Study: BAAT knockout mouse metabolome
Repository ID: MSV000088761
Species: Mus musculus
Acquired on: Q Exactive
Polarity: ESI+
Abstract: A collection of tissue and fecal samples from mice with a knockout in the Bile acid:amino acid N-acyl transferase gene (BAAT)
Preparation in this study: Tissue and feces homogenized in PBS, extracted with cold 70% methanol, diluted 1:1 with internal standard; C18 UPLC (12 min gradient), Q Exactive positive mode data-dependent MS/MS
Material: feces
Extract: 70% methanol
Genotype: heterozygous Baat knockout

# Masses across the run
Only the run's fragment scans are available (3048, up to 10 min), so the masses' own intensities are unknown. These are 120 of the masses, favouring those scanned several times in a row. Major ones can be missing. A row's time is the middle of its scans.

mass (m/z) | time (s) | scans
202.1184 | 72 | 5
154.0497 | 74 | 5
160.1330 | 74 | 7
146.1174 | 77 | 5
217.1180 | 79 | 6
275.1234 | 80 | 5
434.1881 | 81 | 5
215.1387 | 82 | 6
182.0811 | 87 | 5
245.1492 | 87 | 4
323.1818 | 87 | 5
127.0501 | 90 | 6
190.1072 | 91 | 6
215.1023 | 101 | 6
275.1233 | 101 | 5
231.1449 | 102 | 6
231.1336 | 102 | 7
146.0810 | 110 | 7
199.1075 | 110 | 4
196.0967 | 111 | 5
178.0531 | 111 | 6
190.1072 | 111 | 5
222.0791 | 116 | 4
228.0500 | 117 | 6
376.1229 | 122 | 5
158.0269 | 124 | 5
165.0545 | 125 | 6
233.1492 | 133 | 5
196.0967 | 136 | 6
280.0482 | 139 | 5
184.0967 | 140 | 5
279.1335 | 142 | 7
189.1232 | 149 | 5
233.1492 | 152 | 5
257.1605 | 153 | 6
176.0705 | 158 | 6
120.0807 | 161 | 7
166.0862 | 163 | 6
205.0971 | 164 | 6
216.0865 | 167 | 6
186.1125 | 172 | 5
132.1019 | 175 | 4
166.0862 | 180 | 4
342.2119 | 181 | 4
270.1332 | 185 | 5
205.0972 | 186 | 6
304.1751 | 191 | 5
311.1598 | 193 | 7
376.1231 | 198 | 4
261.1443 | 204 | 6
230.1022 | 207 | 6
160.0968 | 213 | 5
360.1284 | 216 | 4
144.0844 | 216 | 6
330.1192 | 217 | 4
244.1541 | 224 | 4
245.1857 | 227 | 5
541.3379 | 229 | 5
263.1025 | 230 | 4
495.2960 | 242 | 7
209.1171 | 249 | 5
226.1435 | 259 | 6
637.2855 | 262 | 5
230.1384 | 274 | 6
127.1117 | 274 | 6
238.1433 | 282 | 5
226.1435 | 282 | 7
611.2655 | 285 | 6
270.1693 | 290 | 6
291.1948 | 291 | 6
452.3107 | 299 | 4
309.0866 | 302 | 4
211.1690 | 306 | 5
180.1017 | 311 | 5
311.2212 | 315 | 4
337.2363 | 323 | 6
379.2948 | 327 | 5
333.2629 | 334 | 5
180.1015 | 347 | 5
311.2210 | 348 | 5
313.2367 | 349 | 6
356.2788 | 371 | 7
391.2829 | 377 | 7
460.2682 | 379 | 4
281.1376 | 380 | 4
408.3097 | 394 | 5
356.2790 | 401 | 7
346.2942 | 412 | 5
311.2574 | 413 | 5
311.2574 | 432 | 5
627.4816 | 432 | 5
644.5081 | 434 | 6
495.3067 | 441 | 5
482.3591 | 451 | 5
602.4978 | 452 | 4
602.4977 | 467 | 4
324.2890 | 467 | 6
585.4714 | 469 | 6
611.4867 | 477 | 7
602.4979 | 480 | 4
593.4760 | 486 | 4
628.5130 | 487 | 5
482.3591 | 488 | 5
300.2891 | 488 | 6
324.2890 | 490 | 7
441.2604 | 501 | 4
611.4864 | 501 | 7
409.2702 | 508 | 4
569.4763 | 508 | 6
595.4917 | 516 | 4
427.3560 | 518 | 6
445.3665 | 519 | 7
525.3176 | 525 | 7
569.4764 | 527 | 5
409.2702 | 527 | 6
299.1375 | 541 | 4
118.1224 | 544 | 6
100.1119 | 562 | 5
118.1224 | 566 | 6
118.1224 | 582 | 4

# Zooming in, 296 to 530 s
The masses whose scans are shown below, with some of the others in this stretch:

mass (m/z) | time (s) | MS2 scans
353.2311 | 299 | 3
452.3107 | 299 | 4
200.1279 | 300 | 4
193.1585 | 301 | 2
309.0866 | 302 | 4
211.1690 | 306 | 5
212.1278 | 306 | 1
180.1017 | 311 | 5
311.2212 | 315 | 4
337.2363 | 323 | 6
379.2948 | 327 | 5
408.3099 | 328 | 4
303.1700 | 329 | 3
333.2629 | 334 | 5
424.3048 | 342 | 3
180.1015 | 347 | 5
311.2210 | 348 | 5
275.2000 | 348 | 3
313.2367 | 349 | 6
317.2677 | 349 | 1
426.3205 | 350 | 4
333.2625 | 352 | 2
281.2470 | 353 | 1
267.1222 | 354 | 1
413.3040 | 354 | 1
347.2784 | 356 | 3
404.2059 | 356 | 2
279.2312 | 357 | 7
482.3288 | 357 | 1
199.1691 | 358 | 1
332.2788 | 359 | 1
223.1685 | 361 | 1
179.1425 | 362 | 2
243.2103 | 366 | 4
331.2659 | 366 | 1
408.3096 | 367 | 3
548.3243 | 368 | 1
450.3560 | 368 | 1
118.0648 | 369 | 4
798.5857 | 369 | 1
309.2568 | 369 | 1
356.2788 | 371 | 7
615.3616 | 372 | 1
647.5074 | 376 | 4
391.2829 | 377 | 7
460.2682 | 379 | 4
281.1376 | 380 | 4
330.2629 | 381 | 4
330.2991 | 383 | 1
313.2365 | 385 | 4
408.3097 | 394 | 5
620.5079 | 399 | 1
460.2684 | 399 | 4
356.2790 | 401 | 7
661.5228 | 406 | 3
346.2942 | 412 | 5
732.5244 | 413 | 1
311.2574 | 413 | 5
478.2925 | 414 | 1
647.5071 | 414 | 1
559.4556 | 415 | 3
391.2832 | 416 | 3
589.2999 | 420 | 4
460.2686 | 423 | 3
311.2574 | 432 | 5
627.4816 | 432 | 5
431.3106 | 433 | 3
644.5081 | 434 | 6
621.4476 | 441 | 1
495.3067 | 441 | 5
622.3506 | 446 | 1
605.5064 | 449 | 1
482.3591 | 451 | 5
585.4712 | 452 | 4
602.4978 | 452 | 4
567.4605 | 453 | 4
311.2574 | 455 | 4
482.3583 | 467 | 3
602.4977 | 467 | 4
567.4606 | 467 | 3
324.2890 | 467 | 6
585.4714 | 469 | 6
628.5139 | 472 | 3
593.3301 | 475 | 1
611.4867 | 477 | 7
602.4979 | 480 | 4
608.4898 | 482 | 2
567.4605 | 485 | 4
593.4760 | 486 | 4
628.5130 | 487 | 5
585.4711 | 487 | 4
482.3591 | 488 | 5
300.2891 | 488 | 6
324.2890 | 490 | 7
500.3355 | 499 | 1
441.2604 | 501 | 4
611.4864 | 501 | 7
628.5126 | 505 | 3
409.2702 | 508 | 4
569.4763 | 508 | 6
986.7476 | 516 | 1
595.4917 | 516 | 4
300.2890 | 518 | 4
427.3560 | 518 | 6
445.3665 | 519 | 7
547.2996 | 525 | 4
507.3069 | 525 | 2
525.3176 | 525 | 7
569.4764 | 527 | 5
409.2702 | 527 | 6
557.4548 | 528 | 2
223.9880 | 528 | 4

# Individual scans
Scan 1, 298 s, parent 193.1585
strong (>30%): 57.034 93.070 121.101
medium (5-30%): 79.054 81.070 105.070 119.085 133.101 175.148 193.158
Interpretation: The ion is C13H21O+.
Peak assignments: 57.034 C3H5O+ loss of C10H16 | 79.054 C6H7+ loss of C7H14O | 81.070 C6H9+ loss of C7H12O | 93.070 C7H9+ loss of C6H12O | 105.070 C8H9+ loss of C5H12O | 119.085 C9H11+ loss of C4H10O | 133.101 C10H13+ loss of C3H8O | 175.148 C13H19+ loss of H2O | 193.158 C13H21O+ (precursor)

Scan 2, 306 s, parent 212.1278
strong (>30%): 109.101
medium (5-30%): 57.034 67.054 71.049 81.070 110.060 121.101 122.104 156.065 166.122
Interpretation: The ion is C11H18NO3+. Class: Carboxylic acids and derivatives.
Peak assignments: 57.034 C3H5O+ loss of C8H13NO2 | 67.054 C5H7+ loss of C6H11NO3 | 71.049 C4H7O+ loss of C7H11NO2 | 81.070 C6H9+ loss of C5H9NO3 | 109.101 C8H13+ loss of C3H5NO3 | 110.060 C6H8NO+ loss of C5H10O2 | 156.065 C7H10NO3+ loss of C4H8 | 166.122 C10H16NO+ loss of CH2O2

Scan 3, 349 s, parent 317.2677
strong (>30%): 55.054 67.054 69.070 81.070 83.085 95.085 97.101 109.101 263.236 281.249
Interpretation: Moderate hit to 9,10-Dihydroxystearic acid, C(=O)(O)CCCCCCCC(O)C(O)CCCCCCCC; C18H36O4 as [M+H]+. The formula is firmer than the structure. Branching and double-bond position are not determined by this spectrum. (Lipids and lipid-like molecules > Fatty Acyls).
Peak assignments: 55.054 C4H7+ | 67.054 C5H7+ | 69.070 C5H9+ | 81.070 C6H9+ | 83.085 C6H11+ | 95.085 C7H11+ | 97.101 C7H13+ | 109.101 C8H13+ | 263.236 C18H31O+ loss of 3 H2O

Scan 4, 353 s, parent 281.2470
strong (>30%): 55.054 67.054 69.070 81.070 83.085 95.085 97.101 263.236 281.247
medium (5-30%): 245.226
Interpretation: Comes out with scan 3, and together they fit one molecule, C18H36O4, as [M+H]+ there and [M+H-2H2O]+ here. So this ion is probably C18H33O2+.
Peak assignments: 55.054 C4H7+ | 67.054 C5H7+ | 69.070 C5H9+ | 81.070 C6H9+ | 83.085 C6H11+ loss of C12H22O2 | 95.085 C7H11+ loss of C11H22O2 | 97.101 C7H13+ loss of C11H20O2 | 245.226 C18H29+ loss of 2 H2O | 263.236 C18H31O+ loss of H2O | 281.247 C18H33O2+ (precursor)

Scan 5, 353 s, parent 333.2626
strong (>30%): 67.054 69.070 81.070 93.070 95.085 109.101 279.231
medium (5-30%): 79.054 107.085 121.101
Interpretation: Likely formula C18H36O5 ([M+H]+, ion C18H37O5+). Class: Fatty Acyls.
Chance of each structure for C18H36O5 [M+H]+: CCCCCC(O)C(O)CC(O)CCCCCCCCC(=O)O (in silico), p=0.05 | 9,10,13-trihydroxystearic acid, CCCCCC(O)CCC(O)C(O)CCCCCCCC(=O)O, p=0.04 | 9,12,13-trihydroxyoctadecanoic acid, CCCCCC(O)C(O)CCC(O)CCCCCCCC(=O)O (in silico), p=0.03 | something else, p=0.88
Peak assignments: 67.054 C5H7+ | 69.070 C5H9+ | 79.054 C6H7+ | 81.070 C6H9+ | 93.070 C7H9+ | 95.085 C7H11+ | 107.085 C8H11+ | 109.101 C8H13+ | 279.231 C18H31O2+ loss of 3 H2O

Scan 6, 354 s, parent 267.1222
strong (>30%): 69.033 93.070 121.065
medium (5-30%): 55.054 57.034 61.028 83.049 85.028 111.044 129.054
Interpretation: The ion is C14H19O5+.
Chance of each structure for C14H20O6 [M+H-H2O]+: Cc1ccc(C2OC(CO)C(O)C(C(O)CO)O2)cc1, p=0.06 | Cc1ccc(C2OCC(O)C(C(O)C(O)CO)O2)cc1, p=0.06 | something else, p=0.88
Peak assignments: 55.054 C4H7+ | 57.034 C3H5O+ | 61.028 C2H5O2+ | 69.033 C4H5O+ loss of C10H14O4 | 83.049 C5H7O+ loss of C9H12O4 | 85.028 C4H5O2+ loss of C10H14O3 | 93.070 C7H9+ loss of C7H10O5 | 111.044 C6H7O2+ loss of C8H12O3 | 121.065 C8H9O+ loss of C6H10O4 | 129.054 C6H9O3+ loss of C8H10O2

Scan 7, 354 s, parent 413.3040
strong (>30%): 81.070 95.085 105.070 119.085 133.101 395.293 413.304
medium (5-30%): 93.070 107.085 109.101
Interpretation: The ion is C27H41O3+. Class: Steroids and steroid derivatives.
Peak assignments: 81.070 C6H9+ | 93.070 C7H9+ | 95.085 C7H11+ | 105.070 C8H9+ | 107.085 C8H11+ | 109.101 C8H13+ | 119.085 C9H11+ | 133.101 C10H13+ | 395.293 C27H39O2+ loss of H2O | 413.304 C27H41O3+ (precursor)

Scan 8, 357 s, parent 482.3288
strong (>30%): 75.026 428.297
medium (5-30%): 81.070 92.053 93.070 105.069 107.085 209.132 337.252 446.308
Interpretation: Likely formula C27H47NO4S ([M+H]+, ion C27H48NO4S+). Class: Steroids and steroid derivatives.
Chance of each structure for C27H47NO4S [M+H]+: CSCCNC(=O)CCC(C)C1CCC2C3C(O)CC4CC(O)CCC4(C)C3CC(O)C12C, p=0.45 | CSCCNC(=O)CCC(C)C1CCC2C3C(O)C(O)C4CC(O)CCC4(C)C3CCC12C, p=0.14 | CSCCNC(=O)CCC(C)C1C(O)CC2C3C(O)CC4CC(O)CCC4(C)C3CCC21C (in silico), p=0.03 | something else, p=0.38
Peak assignments: 75.026 C3H7S+ | 81.070 C6H9+ | 92.053 C3H10NS+ | 93.070 C7H9+ | 105.069 C8H9+ | 107.085 C8H11+ | 209.132 C16H17+ | 337.252 C24H33O+ | 428.297 C27H42NOS+ loss of 3 H2O | 446.308 C27H44NO2S+ loss of 2 H2O

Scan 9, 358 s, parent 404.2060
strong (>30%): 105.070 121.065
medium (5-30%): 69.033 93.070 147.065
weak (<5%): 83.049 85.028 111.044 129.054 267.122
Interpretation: Likely formula C22H26O6 ([M+NH4]+, ion C22H30NO6+).
Chance of each structure for C22H26O6 [M+NH4]+: Cc1ccc(C2OC3COC(c4ccc(C)cc4)OC3C(C(O)CO)O2)cc1, p=0.47 | Cc1ccc(C2OCC(C(O)C(O)C3COC(c4ccc(C)cc4)O3)O2)cc1, p=0.09 | Cc1ccccc1C1OC2COC(c3ccccc3C)OC2C(C(O)CO)O1, p=0.04 | Cc1ccc(C2OCC(C3OC(c4ccc(C)cc4)OC3C(O)CO)O2)cc1, p=0.03 | something else, p=0.37
Peak assignments: 69.033 C4H5O+ | 83.049 C5H7O+ | 93.070 C7H9+ | 105.070 C8H9+ | 111.044 C6H7O2+ | 121.065 C8H9O+ | 147.065 C6H11O4+

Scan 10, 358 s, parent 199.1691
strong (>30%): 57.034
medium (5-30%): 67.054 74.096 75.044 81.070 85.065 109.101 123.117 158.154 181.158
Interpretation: Likely formula C12H22O2 ([M+H]+, ion C12H23O2+).
Peak assignments: 57.034 C3H5O+ loss of C9H18O | 67.054 C5H7+ loss of C7H16O2 | 75.044 C3H7O2+ loss of C9H16 | 81.070 C6H9+ loss of C6H14O2 | 85.065 C5H9O+ loss of C7H14O | 109.101 C8H13+ loss of C4H10O2 | 123.117 C9H15+ loss of C3H8O2 | 181.158 C12H21O+ loss of H2O

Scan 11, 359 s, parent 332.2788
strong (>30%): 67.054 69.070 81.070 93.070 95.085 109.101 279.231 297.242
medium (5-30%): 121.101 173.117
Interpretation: The ion is C18H38NO4+. Class: Fatty Acyls.
Peak assignments: 67.054 C5H7+ | 69.070 C5H9+ | 81.070 C6H9+ | 93.070 C7H9+ | 95.085 C7H11+ | 109.101 C8H13+ | 173.117 C9H17O3+ loss of C9H21NO | 279.231 C18H31O2+ loss of 2 H2O + NH3 | 297.242 C18H33O3+ loss of H2O + NH3

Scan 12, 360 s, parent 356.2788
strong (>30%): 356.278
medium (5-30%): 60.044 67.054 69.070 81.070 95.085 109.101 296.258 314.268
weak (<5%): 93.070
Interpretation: The ion is C20H38NO4+.
Peak assignments: 60.044 C2H6NO+ | 67.054 C5H7+ | 69.070 C5H9+ | 81.070 C6H9+ | 93.070 C7H9+ | 95.085 C7H11+ | 109.101 C8H13+ | 296.258 C18H34NO2+ loss of C2H4O2 | 314.268 C18H36NO3+ loss of C2H2O | 356.278 C20H38NO4+ (precursor)

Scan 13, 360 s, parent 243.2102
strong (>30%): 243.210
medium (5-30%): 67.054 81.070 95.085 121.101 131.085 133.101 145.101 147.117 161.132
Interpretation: The ion is C18H27+.
Peak assignments: 67.054 C5H7+ loss of C13H20 | 81.070 C6H9+ loss of C12H18 | 95.085 C7H11+ loss of C11H16 | 131.085 C10H11+ loss of C8H16 | 133.101 C10H13+ loss of C8H14 | 145.101 C11H13+ loss of C7H14 | 147.117 C11H15+ loss of C7H12 | 161.132 C12H17+ loss of C6H10 | 243.210 C18H27+ (precursor)

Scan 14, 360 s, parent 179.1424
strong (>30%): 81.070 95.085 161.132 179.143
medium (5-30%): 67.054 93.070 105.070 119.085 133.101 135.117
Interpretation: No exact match. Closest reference: 12-Hydroxy lauric acid, O=C(O)CCCCCCCCCCCO ([M+H-2H2O]+ 181.1587), shifted by -2.0157 (-H2). (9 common, 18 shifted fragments) Ion formula C12H19O+. The link is tentative.
Peak assignments: 67.054 C5H7+ loss of C7H12O | 81.070 C6H9+ loss of C6H10O | 93.070 C7H9+ loss of C5H10O | 95.085 C7H11+ loss of C5H8O | 105.070 C8H9+ loss of C4H10O | 119.085 C9H11+ loss of C3H8O | 133.101 C10H13+ loss of C2H6O | 135.117 C10H15+ loss of C2H4O | 161.132 C12H17+ loss of H2O | 179.143 C12H19O+ (precursor)

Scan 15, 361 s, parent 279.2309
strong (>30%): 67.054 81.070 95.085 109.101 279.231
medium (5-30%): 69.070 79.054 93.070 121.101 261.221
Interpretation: The ion is C18H31O2+. Class: Fatty Acyls. Possibly formed in the source.
Peak assignments: 67.054 C5H7+ | 69.070 C5H9+ | 79.054 C6H7+ | 81.070 C6H9+ loss of C12H22O2 | 93.070 C7H9+ loss of C11H22O2 | 95.085 C7H11+ loss of C11H20O2 | 109.101 C8H13+ loss of C10H18O2 | 261.221 C18H29O+ loss of H2O | 279.231 C18H31O2+ (precursor)

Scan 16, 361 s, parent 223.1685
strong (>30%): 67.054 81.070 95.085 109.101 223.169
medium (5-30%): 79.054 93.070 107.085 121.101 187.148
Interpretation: The ion is C14H23O2+.
Peak assignments: 67.054 C5H7+ loss of C9H16O2 | 79.054 C6H7+ loss of C8H16O2 | 81.070 C6H9+ loss of C8H14O2 | 93.070 C7H9+ loss of C7H14O2 | 95.085 C7H11+ loss of C7H12O2 | 107.085 C8H11+ loss of C6H12O2 | 109.101 C8H13+ loss of C6H10O2 | 187.148 C14H19+ loss of 2 H2O | 223.169 C14H23O2+ (precursor)

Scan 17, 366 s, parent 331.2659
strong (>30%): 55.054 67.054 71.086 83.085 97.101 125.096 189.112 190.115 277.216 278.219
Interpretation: Best ion formula, uncertain: C18H36NO4+. What was isolated is the M+1 isotope of that ion.

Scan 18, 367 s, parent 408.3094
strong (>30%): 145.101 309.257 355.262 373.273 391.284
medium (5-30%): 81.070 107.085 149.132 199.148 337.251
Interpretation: Neutral formula C24H38O4 ([M+NH4]+); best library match 12-Ketolithocholic acid, SMILES CC(CCC(=O)O)C1CCC2C3CCC4CC(O)CCC4(C)C3CC(=O)C12C. Belongs to Lipids and lipid-like molecules > Steroids and steroid derivatives.
Peak assignments: 81.070 C6H9+ | 107.085 C8H11+ | 145.101 C11H13+ | 149.132 C11H17+ | 199.148 C15H19+ | 309.257 C23H33+ | 337.251 C24H33O+ | 355.262 C24H35O2+ loss of 2 H2O + NH3 | 373.273 C24H37O3+ loss of H2O + NH3 | 391.284 C24H39O4+ loss of NH3

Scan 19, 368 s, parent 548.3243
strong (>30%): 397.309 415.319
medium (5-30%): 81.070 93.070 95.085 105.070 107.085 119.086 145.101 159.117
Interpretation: Likely formula C27H46O8S ([M+NH4]+, ion C27H50NO8S+).

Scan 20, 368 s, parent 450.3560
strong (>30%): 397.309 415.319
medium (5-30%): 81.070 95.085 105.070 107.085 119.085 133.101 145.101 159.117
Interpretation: Likely formula C27H44O4 ([M+NH4]+, ion C27H48NO4+). Class: Steroids and steroid derivatives.
Chance of each structure for C27H44O4 [M+NH4]+: 3beta,7alpha-Dihydroxy-5-cholestenoate, CC(CCCC(C)C1CCC2C3C(O)C=C4CC(O)CCC4(C)C3CCC12C)C(=O)O, p=0.17 | CC(CCCC(C)C1CCC2C3=CCC4CC(O)CCC4(C)C3CC(O)C21C)C(=O)O (in silico), p=0.03 | something else, p=0.80
Peak assignments: 81.070 C6H9+ | 95.085 C7H11+ | 105.070 C8H9+ | 107.085 C8H11+ | 119.085 C9H11+ | 133.101 C10H13+ | 145.101 C11H13+ | 159.117 C12H15+ | 397.309 C27H41O2+ loss of 2 H2O + NH3 | 415.319 C27H43O3+ loss of H2O + NH3

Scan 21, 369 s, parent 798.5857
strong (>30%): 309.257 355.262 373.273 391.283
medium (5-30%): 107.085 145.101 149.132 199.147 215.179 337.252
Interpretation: Elutes with scan 18, and together they fit one molecule, C24H38O4, as [M+NH4]+ there and [2M+NH4]+ here. [2M+NH4]+ of C24H38O4; probably 12-Ketolithocholic acid, CC(CCC(=O)O)C1CCC2C3CCC4CC(O)CCC4(C)C3CC(=O)C12C or a near isomer. Class: Steroids and steroid derivatives. Another ion of the same compound would help confirm this.
Peak assignments: 107.085 C8H11+ | 145.101 C11H13+ | 149.132 C11H17+ | 199.147 C15H19+ | 215.179 C16H23+ | 309.257 C23H33+ | 337.252 C24H33O+ | 355.262 C24H35O2+ | 373.273 C24H37O3+ | 391.283 C24H39O4+

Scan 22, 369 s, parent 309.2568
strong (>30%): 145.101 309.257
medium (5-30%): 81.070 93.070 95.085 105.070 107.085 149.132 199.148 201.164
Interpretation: Best ion formula, uncertain: C23H33+. A better scan would help confirm this.
Peak assignments: 81.070 C6H9+ | 93.070 C7H9+ | 95.085 C7H11+ | 105.070 C8H9+ | 107.085 C8H11+ | 145.101 C11H13+ loss of C12H20 | 149.132 C11H17+ loss of C12H16 | 199.148 C15H19+ loss of C8H14 | 201.164 C15H21+ loss of C8H12 | 309.257 C23H33+ (precursor)

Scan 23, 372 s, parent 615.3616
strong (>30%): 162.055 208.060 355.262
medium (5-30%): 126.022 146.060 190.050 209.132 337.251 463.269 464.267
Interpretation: Best ion formula, uncertain: C34H51N2O8+.
Peak assignments: 146.060 C9H8NO+ | 162.055 C9H8NO2+ | 190.050 C10H8NO3+ | 208.060 C10H10NO4+ | 209.132 C16H17+ | 355.262 C24H35O2+ | 463.269 C26H39O7+ loss of C8H12N2O | 464.267 C28H36N2O4+•

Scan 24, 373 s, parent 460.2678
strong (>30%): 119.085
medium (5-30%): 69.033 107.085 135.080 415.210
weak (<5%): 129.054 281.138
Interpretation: Candidate ion formulas, none certain: C26H38NO6+ 0.83. Assuming C26H38NO6+: fragments: 415.210 C24H31O6+, 135.080 C9H11O+, 119.085 C9H11+, 107.085 C8H11+, 69.033 C4H5O+. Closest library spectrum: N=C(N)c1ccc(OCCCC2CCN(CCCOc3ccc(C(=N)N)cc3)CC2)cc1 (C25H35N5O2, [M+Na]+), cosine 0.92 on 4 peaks; too weak to name it.

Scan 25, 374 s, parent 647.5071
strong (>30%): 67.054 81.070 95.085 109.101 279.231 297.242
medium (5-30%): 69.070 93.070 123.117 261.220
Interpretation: Best ion formula, uncertain: C36H71O9+. Another ion of the same compound would help confirm this.
Peak assignments: 67.054 C5H7+ | 69.070 C5H9+ | 81.070 C6H9+ | 93.070 C7H9+ | 95.085 C7H11+ | 109.101 C8H13+ | 123.117 C9H15+ | 261.220 C18H29O+ | 279.231 C18H31O2+ | 297.242 C18H33O3+

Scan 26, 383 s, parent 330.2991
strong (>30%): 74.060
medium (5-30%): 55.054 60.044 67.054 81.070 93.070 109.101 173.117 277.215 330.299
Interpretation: Likely formula C19H39NO3 ([M+H]+, ion C19H40NO3+).
Peak assignments: 55.054 C4H7+ | 60.044 C2H6NO+ | 67.054 C5H7+ | 74.060 C3H8NO+ | 81.070 C6H9+ | 93.070 C7H9+ | 109.101 C8H13+ | 173.117 C9H17O3+ loss of C10H23N | 330.299 C19H40NO3+ (precursor)

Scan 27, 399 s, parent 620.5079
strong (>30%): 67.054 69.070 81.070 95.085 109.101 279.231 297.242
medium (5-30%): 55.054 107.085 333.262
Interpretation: Best ion formula, uncertain: C34H70NO8+. Another ion of the same compound would help confirm this.
Peak assignments: 55.054 C4H7+ | 67.054 C5H7+ | 69.070 C5H9+ | 81.070 C6H9+ | 95.085 C7H11+ | 107.085 C8H11+ | 109.101 C8H13+ | 279.231 C18H31O2+ | 297.242 C18H33O3+ | 333.262 C18H37O5+

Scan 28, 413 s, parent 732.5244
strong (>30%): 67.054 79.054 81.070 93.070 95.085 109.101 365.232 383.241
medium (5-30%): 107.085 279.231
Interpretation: Best ion formula, uncertain: C39H74NO11+.
Peak assignments: 67.054 C5H7+ | 79.054 C6H7+ | 81.070 C6H9+ | 93.070 C7H9+ | 95.085 C7H11+ | 107.085 C8H11+ | 109.101 C8H13+ | 279.231 C18H31O2+ | 365.232 C21H33O5+ | 383.241 C21H35O6+

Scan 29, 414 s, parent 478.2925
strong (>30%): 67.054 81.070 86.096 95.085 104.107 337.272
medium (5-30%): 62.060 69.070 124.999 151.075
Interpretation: Best ion formula, uncertain: C23H45NO7P+. Class: Glycerophospholipids.
Peak assignments: 62.060 C2H8NO+ | 67.054 C5H7+ | 69.070 C5H9+ | 81.070 C6H9+ | 86.096 C5H12N+ | 95.085 C7H11+ | 104.107 C5H14NO+ | 124.999 C2H6O4P+ | 151.075 C9H11O2+ | 337.272 C21H37O3+ loss of C2H8NO4P

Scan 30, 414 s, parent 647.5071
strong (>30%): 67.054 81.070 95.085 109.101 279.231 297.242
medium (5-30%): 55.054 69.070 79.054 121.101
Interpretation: Candidate ion formulas, none certain: C36H71O9+ 0.80. The first would be C36H70O9 as [M+H]+. Assuming C36H71O9+: assigned ions: 297.242 C18H33O3+, 279.231 C18H31O2+, 109.101 C8H13+, 95.085 C7H11+, 81.070 C6H9+, 79.054 C6H7+, 69.070 C5H9+, 67.054 C5H7+, 55.054 C4H7+. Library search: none.

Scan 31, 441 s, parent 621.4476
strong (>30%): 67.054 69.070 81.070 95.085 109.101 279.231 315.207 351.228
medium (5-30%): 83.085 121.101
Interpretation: Candidate ion formulas, none certain: C33H66O8P+ 0.57; C35H61N2O7+ 0.09. The first would be C33H65O8P as [M+H]+. Assuming C33H66O8P+: fragment formulas: 351.228 C17H36O5P+, 315.207 C17H32O3P+, 279.231 C18H31O2+, 109.101 C8H13+, 95.085 C7H11+, 83.085 C6H11+, 81.070 C6H9+, 69.070 C5H9+, 67.054 C5H7+. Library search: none.

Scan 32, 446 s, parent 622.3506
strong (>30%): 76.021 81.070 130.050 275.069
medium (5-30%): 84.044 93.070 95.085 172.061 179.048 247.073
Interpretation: Likely formula C32H51N3O7S ([M+H]+, ion C32H52N3O7S+).
Chance of each structure for C32H51N3O7S [M+H]+: CC(=O)NC(CCC(=O)NC(CS)C(=O)NCC(=O)OCC=C(C)CCC=C(C)CCC=C(C)CCC=C(C)C)C(=O)O (in silico), p=0.08 | CC(=O)NC(CCC(=O)NC(CSCC=C(C)CCC=C(C)CCC=C(C)CCC=C(C)C)C(=O)NCC(=O)O)C(=O)O (in silico), p=0.03 | something else, p=0.89
Peak assignments: 76.021 C2H6NS+ | 81.070 C6H9+ | 84.044 C4H6NO+ | 93.070 C7H9+ | 95.085 C7H11+ | 130.050 C5H8NO3+ | 172.061 C7H10NO4+ | 179.048 C5H11N2O3S+

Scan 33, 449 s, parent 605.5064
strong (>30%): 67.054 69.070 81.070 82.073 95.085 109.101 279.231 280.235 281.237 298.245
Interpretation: Fragments with one fitting formula: 109.101 C8H13+, 95.085 C7H11+, 81.070 C6H9+, 69.070 C5H9+, 67.054 C5H7+. No confident formula. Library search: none.

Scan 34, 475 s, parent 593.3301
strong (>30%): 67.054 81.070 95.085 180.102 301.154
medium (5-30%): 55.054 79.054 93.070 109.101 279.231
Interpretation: Fragments with one fitting formula: 109.101 C8H13+, 95.085 C7H11+, 93.070 C7H9+, 81.070 C6H9+, 79.054 C6H7+, 67.054 C5H7+, 55.054 C4H7+. No confident formula. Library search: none.

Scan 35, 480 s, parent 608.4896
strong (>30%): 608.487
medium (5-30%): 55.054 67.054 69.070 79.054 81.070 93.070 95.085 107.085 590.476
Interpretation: Candidate ion formulas, none certain: C36H66NO6+ 0.80. The first would be C36H65NO6 as [M+H]+. Assuming C36H66NO6+: fragment formulas: 590.476 C36H64NO5+, 107.085 C8H11+, 95.085 C7H11+, 93.070 C7H9+, 81.070 C6H9+, 79.054 C6H7+, 69.070 C5H9+, 67.054 C5H7+, 55.054 C4H7+. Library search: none.

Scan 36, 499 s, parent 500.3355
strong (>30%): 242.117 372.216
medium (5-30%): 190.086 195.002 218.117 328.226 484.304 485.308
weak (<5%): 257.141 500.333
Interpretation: Candidate ion formulas, none certain: C30H46NO5+ 0.79. Assuming C30H46NO5+: fragments: 484.304 C29H42NO5+, 372.216 C22H30NO4+, 328.226 C21H30NO2+, 242.117 C15H16NO2+, 218.117 C13H16NO2+, 190.086 C11H12NO2+. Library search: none.

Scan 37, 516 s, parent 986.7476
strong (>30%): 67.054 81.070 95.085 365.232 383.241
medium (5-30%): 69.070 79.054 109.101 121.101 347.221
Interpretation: Fragments with one fitting formula: 109.101 C8H13+, 95.085 C7H11+, 81.070 C6H9+, 79.054 C6H7+, 69.070 C5H9+, 67.054 C5H7+. No confident formula. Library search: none.

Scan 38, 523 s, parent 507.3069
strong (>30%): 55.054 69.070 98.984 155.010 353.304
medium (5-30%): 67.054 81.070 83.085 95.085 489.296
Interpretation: Tentatively the lipid LPG 19:1 (C25H49O9P, [M+H-H2O]+). Another ion of the same compound would help confirm this.
Peak assignments: 55.054 C4H7+ | 67.054 C5H7+ | 69.070 C5H9+ | 81.070 C6H9+ | 83.085 C6H11+ | 95.085 C7H11+ | 98.984 H4O4P+ | 155.010 C3H8O5P+ | 353.304 C22H41O3+ loss of C3H7O5P | 489.296 C25H46O7P+ loss of H2O

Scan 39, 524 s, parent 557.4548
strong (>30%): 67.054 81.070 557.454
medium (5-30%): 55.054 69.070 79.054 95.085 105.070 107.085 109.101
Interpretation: Best ion formula, uncertain: C36H61O4+.
Peak assignments: 55.054 C4H7+ | 67.054 C5H7+ | 69.070 C5H9+ | 79.054 C6H7+ | 81.070 C6H9+ | 95.085 C7H11+ | 105.070 C8H9+ | 107.085 C8H11+ | 109.101 C8H13+ | 557.454 C36H61O4+ (precursor)

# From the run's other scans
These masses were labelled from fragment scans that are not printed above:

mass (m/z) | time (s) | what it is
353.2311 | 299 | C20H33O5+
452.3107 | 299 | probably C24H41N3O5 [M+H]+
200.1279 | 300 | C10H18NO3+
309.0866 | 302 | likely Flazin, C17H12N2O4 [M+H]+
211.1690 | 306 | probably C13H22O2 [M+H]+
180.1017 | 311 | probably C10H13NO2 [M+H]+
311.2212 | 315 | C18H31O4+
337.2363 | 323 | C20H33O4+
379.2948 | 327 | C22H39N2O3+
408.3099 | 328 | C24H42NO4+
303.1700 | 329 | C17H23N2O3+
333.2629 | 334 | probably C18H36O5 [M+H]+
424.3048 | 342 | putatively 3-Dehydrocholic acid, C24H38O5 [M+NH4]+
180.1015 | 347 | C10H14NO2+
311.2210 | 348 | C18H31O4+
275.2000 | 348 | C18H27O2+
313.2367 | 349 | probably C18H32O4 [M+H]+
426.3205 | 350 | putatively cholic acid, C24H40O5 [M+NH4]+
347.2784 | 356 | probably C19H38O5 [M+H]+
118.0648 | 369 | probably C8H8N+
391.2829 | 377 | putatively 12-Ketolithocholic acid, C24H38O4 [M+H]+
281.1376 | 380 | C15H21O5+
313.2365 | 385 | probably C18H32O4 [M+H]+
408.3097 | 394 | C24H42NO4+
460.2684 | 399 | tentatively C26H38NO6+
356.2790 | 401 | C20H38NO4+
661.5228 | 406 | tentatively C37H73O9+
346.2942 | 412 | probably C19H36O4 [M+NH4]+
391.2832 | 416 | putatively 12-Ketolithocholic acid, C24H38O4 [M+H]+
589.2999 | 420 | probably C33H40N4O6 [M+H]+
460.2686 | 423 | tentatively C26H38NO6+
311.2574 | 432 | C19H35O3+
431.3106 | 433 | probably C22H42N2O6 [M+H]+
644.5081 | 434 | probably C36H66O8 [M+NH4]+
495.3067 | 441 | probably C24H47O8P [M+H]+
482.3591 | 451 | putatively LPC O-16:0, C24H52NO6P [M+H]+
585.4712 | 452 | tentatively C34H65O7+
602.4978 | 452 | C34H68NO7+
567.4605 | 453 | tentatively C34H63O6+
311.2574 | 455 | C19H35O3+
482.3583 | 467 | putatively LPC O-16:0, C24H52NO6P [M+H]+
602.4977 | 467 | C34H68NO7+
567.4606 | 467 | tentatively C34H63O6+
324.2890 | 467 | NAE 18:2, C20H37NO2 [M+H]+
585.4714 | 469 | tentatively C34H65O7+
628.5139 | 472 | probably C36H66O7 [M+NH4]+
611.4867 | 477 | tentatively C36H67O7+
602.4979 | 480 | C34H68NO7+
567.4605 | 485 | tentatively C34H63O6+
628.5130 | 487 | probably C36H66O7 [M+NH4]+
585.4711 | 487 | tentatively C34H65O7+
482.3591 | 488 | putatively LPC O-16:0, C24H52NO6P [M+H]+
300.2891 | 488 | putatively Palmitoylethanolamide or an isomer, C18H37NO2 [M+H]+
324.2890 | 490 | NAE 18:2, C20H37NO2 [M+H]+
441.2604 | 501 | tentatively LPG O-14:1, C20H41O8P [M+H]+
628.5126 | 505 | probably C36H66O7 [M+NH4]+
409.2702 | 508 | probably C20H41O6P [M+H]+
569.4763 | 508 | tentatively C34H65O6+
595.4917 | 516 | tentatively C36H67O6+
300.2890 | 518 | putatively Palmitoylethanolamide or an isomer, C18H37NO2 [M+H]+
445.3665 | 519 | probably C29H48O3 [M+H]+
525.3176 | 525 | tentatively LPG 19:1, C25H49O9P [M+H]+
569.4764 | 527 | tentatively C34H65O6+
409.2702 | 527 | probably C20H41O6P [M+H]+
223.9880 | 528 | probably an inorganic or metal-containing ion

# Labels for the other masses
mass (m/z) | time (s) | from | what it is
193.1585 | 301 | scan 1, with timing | probably [M+H-H2O]+ of the molecule that gives 211.1690 (C13H22O2)
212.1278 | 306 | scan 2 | C11H18NO3+
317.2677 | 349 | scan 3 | tentatively 9,10-Dihydroxystearic acid or an isomer, C18H36O4 [M+H]+
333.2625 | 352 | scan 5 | probably C18H36O5 [M+H]+
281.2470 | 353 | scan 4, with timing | probably [M+H-2H2O]+ of the molecule that gives 317.2677 (tentatively 9,10-Dihydroxystearic acid or an isomer)
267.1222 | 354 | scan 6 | C14H19O5+
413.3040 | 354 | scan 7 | C27H41O3+
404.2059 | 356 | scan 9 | probably C22H26O6 [M+NH4]+
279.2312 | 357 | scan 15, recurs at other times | C18H31O2+ (perhaps background, or a peak's tail)
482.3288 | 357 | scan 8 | probably C27H47NO4S [M+H]+
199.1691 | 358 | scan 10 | probably C12H22O2 [M+H]+
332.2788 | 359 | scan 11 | C18H38NO4+
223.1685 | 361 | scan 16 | C14H23O2+
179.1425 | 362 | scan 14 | C12H19O+
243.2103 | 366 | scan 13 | C18H27+
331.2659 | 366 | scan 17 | perhaps an isotope peak of C18H36NO4+
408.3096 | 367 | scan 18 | putatively 12-Ketolithocholic acid, C24H38O4 [M+NH4]+
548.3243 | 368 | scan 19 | probably C27H46O8S [M+NH4]+
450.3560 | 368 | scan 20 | probably C27H44O4 [M+NH4]+
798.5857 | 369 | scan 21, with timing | probably [2M+NH4]+ of the molecule that gives 408.3096 (putatively 12-Ketolithocholic acid)
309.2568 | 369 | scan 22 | tentatively C23H33+
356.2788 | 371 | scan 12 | C20H38NO4+
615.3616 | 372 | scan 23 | tentatively C34H51N2O8+
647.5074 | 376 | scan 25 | tentatively C36H71O9+
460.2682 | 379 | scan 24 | not assigned
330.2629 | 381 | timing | probably [M+NH4]+ of the molecule that gives 313.2365 (C18H32O4)
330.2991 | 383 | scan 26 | probably C19H39NO3 [M+H]+
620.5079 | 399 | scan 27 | tentatively C34H70NO8+
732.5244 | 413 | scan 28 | tentatively C39H74NO11+
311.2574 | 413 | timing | probably [M+H-H2O]+ of the molecule that gives 346.2942 (C19H36O4)
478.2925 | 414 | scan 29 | tentatively C23H45NO7P+
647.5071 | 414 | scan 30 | not assigned
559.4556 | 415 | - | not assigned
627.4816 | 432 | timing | probably [M+H]+ of the molecule that gives 644.5081 (C36H66O8)
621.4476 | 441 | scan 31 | not assigned
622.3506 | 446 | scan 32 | probably C32H51N3O7S [M+H]+
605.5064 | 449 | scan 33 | not assigned
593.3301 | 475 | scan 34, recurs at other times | not assigned (perhaps background, or a peak's tail)
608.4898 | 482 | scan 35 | not assigned
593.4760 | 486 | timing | probably [M+H-H2O]+ of the molecule that gives 628.5130 (C36H66O7)
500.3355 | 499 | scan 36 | not assigned
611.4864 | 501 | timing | probably [M+H]+ of the molecule that gives 628.5126 (C36H66O7)
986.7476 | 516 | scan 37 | not assigned
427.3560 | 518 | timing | probably [M+H-H2O]+ of the molecule that gives 445.3665 (C29H48O3)
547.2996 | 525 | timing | probably [M+Na]+ of the molecule that gives 525.3176 (tentatively LPG 19:1)
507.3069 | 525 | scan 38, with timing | probably [M+H-H2O]+ of the molecule that gives 525.3176 (tentatively LPG 19:1)
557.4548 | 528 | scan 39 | tentatively C36H61O4+

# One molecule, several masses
- At 306 s, 2 masses probably come from one molecule, C13H22O2: 211.1690 [M+H]+ and 193.1585 [M+H-H2O]+.
- At 349 s, 2 masses probably come from one molecule, tentatively 9,10-Dihydroxystearic acid or an isomer (C18H36O4): 317.2677 [M+H]+ and 281.2470 [M+H-2H2O]+.
- At 367 s, 2 masses probably come from one molecule, putatively 12-Ketolithocholic acid (C24H38O4): 408.3096 [M+NH4]+ and 798.5857 [2M+NH4]+.
- At 385 s, 2 masses probably come from one molecule, C18H32O4: 313.2365 [M+H]+ and 330.2629 [M+NH4]+.
- At 412 s, 2 masses probably come from one molecule, C19H36O4: 346.2942 [M+NH4]+ and 311.2574 [M+H-H2O]+.
- At 434 s, 2 masses probably come from one molecule, C36H66O8: 644.5081 [M+NH4]+ and 627.4816 [M+H]+.
- At 487 s, 2 masses probably come from one molecule, C36H66O7: 628.5130 [M+NH4]+ and 593.4760 [M+H-H2O]+.
- At 505 s, 2 masses probably come from one molecule, C36H66O7: 628.5126 [M+NH4]+ and 611.4864 [M+H]+.
- At 519 s, 2 masses probably come from one molecule, C29H48O3: 445.3665 [M+H]+ and 427.3560 [M+H-H2O]+.
- At 525 s, 3 masses probably come from one molecule, tentatively LPG 19:1 (C25H49O9P): 525.3176 [M+H]+, 547.2996 [M+Na]+ and 507.3069 [M+H-H2O]+.